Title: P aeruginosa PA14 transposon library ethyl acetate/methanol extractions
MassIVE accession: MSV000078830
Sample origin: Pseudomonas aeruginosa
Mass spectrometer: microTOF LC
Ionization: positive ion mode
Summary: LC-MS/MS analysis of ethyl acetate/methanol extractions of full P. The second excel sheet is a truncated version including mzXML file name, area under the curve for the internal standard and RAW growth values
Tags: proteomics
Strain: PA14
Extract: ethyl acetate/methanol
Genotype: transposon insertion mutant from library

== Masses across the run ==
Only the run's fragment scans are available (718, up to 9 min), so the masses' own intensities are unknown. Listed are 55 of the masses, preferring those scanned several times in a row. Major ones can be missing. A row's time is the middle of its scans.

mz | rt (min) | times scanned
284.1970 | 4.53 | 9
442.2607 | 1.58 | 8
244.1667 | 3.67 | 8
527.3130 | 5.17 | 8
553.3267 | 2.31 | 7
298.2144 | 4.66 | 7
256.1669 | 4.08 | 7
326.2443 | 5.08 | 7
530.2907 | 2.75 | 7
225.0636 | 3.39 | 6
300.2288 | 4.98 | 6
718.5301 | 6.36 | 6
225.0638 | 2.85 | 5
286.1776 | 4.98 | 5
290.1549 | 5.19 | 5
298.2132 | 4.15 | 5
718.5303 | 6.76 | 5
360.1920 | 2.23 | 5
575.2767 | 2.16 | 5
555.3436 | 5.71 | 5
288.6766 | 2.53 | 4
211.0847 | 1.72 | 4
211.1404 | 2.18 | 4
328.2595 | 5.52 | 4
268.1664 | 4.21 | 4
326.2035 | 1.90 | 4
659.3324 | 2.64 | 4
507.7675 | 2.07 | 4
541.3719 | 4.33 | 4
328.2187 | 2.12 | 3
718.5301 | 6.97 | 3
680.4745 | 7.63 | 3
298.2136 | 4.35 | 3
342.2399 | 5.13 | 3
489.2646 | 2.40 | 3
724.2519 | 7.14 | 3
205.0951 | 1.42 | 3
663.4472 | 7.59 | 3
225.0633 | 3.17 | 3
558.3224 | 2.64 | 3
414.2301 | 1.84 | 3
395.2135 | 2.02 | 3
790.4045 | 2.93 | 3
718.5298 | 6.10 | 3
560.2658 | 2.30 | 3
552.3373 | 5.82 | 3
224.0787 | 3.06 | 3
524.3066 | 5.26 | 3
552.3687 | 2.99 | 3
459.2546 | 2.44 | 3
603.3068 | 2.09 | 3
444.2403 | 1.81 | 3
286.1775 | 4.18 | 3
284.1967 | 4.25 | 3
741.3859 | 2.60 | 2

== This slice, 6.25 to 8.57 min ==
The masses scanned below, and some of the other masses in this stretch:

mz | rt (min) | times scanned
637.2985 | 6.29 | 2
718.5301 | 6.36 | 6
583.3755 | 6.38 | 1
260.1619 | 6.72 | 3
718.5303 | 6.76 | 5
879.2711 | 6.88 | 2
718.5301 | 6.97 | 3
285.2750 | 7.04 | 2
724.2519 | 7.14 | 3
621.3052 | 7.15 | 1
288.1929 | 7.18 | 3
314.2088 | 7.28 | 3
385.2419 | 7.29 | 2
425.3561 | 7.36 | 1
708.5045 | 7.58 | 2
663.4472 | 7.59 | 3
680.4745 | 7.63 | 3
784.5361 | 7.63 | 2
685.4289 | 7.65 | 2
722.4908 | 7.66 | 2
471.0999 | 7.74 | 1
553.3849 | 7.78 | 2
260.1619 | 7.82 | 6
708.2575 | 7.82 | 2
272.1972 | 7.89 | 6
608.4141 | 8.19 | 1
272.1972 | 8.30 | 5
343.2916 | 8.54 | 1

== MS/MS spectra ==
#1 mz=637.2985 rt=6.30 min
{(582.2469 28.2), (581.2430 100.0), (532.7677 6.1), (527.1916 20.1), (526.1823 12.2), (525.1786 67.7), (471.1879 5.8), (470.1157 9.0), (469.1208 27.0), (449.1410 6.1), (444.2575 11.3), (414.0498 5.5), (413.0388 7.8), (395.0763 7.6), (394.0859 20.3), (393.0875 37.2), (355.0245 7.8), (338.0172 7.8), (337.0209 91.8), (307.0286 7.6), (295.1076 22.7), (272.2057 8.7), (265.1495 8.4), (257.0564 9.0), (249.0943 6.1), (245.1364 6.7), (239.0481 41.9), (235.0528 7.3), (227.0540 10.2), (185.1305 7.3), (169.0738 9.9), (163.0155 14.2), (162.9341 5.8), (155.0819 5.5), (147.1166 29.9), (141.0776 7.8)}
Tentative composition C23H46N6NaO13+.
Structure candidates for C23H46N6O13 [M+Na]+, most likely first:
0.18 Neomycin, NCC1OC(OC2C(CO)OC(OC3C(O)C(N)CC(N)C3OC3OC(CN)C(O)C(O)C3N)C2O)C(N)C(O)C1O
0.82 something else
Annotated peaks:
m/z 581.2430 C19H38N6NaO13+ loss of C4H8
m/z 525.1786 C15H30N6NaO13+
m/z 394.0859 C9H17N5NaO11+
m/z 147.1166 C11H15+
m/z 141.0776 C5H9N4O+

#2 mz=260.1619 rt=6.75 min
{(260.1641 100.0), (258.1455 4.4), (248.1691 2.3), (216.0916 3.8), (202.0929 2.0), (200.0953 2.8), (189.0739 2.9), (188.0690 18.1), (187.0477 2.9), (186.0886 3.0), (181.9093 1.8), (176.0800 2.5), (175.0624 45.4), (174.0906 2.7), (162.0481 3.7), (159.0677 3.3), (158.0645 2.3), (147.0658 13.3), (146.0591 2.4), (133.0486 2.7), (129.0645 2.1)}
[M+H]+ of C16H21NO2; best candidate, uncertain: 2-heptyl-3-hydroxy-4(1H)-Quinolone, CCCCCCCc1nc2ccccc2c(O)c1O. Likely class: Quinolines and derivatives.
Structure candidates for C16H21NO2 [M+H]+, most likely first:
0.61 2-heptyl-3-hydroxy-4(1H)-Quinolone, CCCCCCCc1nc2ccccc2c(O)c1O
0.05 2-heptan-2-yl-3-hydroxy-1H-quinolin-4-one, CCCCCC(C)c1[nH]c2ccccc2c(=O)c1O
0.34 something else
Annotated peaks:
m/z 260.1641 C16H22NO2+ (precursor)
m/z 188.0690 C11H10NO2+ loss of C5H12
m/z 174.0906 C11H12NO+ loss of C5H10O
m/z 146.0591 C9H8NO+

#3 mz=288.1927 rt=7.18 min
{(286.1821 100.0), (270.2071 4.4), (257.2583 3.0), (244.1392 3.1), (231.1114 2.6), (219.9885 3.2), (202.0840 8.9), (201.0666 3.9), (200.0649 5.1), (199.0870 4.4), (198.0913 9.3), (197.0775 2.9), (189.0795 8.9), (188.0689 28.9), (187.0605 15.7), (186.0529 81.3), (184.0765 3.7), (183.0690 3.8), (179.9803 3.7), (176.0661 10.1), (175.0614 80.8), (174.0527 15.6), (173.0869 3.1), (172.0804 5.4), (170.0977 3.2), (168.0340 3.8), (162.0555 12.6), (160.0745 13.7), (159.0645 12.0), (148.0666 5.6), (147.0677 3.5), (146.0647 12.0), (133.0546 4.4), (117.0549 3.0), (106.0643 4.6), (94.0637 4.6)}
Composition C18H26NO2+; not identified further.

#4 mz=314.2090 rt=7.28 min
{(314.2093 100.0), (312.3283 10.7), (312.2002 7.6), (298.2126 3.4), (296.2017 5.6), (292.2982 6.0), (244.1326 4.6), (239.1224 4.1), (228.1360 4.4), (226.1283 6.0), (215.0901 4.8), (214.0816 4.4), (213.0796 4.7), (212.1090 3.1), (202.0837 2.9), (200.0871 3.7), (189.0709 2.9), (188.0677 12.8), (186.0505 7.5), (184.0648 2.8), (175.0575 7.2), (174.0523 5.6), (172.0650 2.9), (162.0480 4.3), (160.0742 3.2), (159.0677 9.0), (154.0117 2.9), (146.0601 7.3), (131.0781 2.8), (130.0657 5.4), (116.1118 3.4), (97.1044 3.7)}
Tentative composition C20H28NO2+.

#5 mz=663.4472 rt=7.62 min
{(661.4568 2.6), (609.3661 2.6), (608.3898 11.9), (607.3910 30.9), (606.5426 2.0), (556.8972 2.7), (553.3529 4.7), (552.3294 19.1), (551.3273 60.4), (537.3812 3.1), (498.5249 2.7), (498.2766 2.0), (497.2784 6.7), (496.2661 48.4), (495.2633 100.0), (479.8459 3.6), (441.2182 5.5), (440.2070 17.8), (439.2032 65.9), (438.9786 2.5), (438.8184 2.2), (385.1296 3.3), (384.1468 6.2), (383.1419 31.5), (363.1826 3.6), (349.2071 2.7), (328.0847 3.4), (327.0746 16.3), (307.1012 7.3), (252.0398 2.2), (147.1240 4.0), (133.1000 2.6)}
Likely Tris(2,4-di-tert-butylphenyl)phosphate, CC(C)(C)c1ccc(OP(=O)(Oc2ccc(C(C)(C)C)cc2C(C)(C)C)Oc2ccc(C(C)(C)C)cc2C(C)(C)C)c(C(C)(C)C)c1 (C42H63O4P, [M+H]+). Likely class: Organic phosphoric acids and derivatives.
Structure candidates for C42H63O4P [M+H]+, most likely first:
0.82 Tris(2,4-di-tert-butylphenyl)phosphate, CC(C)(C)c1ccc(OP(=O)(Oc2ccc(C(C)(C)C)cc2C(C)(C)C)Oc2ccc(C(C)(C)C)cc2C(C)(C)C)c(C(C)(C)C)c1
0.18 something else
Annotated peaks:
m/z 607.3910 C38H56O4P+ loss of C4H8
m/z 551.3273 C34H48O4P+
m/z 497.2784 C30H42O4P+
m/z 495.2633 C30H40O4P+
m/z 441.2182 C26H34O4P+
m/z 439.2032 C26H32O4P+
m/z 383.1419 C22H24O4P+
m/z 327.0746 C18H16O4P+

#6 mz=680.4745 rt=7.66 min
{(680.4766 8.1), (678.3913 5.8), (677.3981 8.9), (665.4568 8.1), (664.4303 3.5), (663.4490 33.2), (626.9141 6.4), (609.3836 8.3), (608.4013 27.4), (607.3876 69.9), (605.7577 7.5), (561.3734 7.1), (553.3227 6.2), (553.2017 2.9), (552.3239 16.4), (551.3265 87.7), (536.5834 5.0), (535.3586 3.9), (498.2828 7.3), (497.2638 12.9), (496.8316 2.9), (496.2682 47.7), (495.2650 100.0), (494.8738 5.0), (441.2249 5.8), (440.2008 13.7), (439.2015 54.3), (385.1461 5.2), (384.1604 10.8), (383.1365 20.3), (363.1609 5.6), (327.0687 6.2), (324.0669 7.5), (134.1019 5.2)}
Comes out with scan 5, and together they fit one molecule, C42H63O4P, as [M+H]+ there and [M+NH4]+ here. Likely Tris(2,4-di-tert-butylphenyl)phosphate, CC(C)(C)c1ccc(OP(=O)(Oc2ccc(C(C)(C)C)cc2C(C)(C)C)Oc2ccc(C(C)(C)C)cc2C(C)(C)C)c(C(C)(C)C)c1 (C42H63O4P, [M+NH4]+).
Structure candidates for C42H63O4P [M+NH4]+, most likely first:
0.77 Tris(2,4-di-tert-butylphenyl)phosphate, CC(C)(C)c1ccc(OP(=O)(Oc2ccc(C(C)(C)C)cc2C(C)(C)C)Oc2ccc(C(C)(C)C)cc2C(C)(C)C)c(C(C)(C)C)c1
0.23 something else
Annotated peaks:
m/z 680.4766 C42H67NO4P+ (precursor)
m/z 663.4490 C42H64O4P+ loss of NH3
m/z 607.3876 C38H56O4P+ loss of C4H11N
m/z 552.3239 C33H47NO4P+
m/z 551.3265 C34H48O4P+
m/z 495.2650 C30H40O4P+
m/z 440.2008 C25H31NO4P+
m/z 439.2015 C26H32O4P+
m/z 383.1365 C22H24O4P+

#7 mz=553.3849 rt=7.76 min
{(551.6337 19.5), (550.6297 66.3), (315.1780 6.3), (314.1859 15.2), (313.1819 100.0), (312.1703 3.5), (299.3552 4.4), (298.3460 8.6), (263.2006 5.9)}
Tentative composition C30H58NaO5S+.

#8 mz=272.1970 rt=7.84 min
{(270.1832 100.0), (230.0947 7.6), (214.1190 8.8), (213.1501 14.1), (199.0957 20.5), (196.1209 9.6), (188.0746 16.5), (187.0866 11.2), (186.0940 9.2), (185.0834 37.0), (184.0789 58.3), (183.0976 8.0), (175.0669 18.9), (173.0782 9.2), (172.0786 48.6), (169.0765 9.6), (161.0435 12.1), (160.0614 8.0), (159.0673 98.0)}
Likely magnesium adduct ion: MgC13H27N3Na+. A better scan would help confirm this.

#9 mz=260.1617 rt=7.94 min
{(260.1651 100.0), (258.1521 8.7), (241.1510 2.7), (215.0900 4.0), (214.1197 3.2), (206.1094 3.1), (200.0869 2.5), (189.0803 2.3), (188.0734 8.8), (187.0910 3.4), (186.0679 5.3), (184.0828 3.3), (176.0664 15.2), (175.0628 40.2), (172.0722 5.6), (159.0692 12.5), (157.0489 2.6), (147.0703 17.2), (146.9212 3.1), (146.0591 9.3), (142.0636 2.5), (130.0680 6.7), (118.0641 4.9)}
Tentatively 2-heptyl-3-hydroxy-4(1H)-Quinolone, CCCCCCCc1nc2ccccc2c(O)c1O or a related isomer (C16H21NO2, [M+H]+).
Structure candidates for C16H21NO2 [M+H]+, most likely first:
0.44 2-heptyl-3-hydroxy-4(1H)-Quinolone, CCCCCCCc1nc2ccccc2c(O)c1O
0.56 something else
Annotated peaks:
m/z 260.1651 C16H22NO2+ (precursor)
m/z 146.0591 C9H8NO+
m/z 142.0636 C10H8N+
m/z 118.0641 C8H8N+

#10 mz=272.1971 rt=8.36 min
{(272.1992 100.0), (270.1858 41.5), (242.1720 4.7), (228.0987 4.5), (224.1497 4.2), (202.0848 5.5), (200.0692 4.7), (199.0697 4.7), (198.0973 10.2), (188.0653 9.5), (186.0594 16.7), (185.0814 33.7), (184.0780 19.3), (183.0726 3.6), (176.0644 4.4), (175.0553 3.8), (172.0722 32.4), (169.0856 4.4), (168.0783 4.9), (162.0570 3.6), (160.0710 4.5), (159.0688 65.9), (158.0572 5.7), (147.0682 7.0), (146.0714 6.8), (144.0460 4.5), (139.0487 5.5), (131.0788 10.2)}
Likely magnesium adduct ion: MgC13H27N3Na+. A better scan would help confirm this.

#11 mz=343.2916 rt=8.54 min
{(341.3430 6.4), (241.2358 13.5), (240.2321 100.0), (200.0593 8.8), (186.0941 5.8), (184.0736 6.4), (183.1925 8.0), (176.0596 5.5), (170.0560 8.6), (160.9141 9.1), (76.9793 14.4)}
Tentative composition C19H39N2O3+.
Annotated peaks:
m/z 240.2321 C15H30NO+

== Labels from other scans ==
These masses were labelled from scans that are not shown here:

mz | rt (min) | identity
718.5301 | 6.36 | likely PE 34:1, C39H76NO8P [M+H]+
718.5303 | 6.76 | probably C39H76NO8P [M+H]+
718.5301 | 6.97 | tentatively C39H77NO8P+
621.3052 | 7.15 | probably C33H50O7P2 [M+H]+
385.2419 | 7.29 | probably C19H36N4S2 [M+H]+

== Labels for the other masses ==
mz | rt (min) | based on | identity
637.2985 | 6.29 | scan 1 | tentatively C23H46N6NaO13+
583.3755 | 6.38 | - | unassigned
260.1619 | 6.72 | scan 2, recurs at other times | tentatively 2-heptyl-3-hydroxy-4(1H)-Quinolone, C16H21NO2 [M+H]+ (perhaps background, or a peak's tail)
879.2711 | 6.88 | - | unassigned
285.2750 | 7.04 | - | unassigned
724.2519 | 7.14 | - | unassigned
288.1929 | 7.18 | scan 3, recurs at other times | probably C18H26NO2+ (perhaps background, or a peak's tail)
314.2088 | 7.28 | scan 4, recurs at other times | tentatively C20H28NO2+ (perhaps background, or a peak's tail)
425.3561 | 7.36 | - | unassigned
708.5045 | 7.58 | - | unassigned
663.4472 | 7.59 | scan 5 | likely Tris(2,4-di-tert-butylphenyl)phosphate, C42H63O4P [M+H]+, usually a lab contaminant
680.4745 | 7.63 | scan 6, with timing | probably [M+NH4]+ of the molecule that gives 663.4472 (likely Tris(2,4-di-tert-butylphenyl)phosphate), usually a lab contaminant
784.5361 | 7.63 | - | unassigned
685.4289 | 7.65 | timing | probably [M+Na]+ of the molecule that gives 663.4472 (likely Tris(2,4-di-tert-butylphenyl)phosphate), usually a lab contaminant
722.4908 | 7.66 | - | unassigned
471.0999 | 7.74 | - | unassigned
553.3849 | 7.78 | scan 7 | tentatively C30H58NaO5S+
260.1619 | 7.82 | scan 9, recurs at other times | tentatively 2-heptyl-3-hydroxy-4(1H)-Quinolone or an isomer, C16H21NO2 [M+H]+ (perhaps background, or a peak's tail)
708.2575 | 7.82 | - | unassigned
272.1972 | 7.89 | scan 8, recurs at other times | probably a magnesium adduct ion (perhaps background, or a peak's tail)
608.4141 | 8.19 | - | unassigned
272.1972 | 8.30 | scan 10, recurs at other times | probably a magnesium adduct ion (perhaps background, or a peak's tail)
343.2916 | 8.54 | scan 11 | tentatively C19H39N2O3+

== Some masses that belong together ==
- At 7.59 min, 3 masses probably come from one molecule, likely Tris(2,4-di-tert-butylphenyl)phosphate (C42H63O4P), usually a lab contaminant: 663.4472 [M+H]+, 685.4289 [M+Na]+ and 680.4745 [M+NH4]+.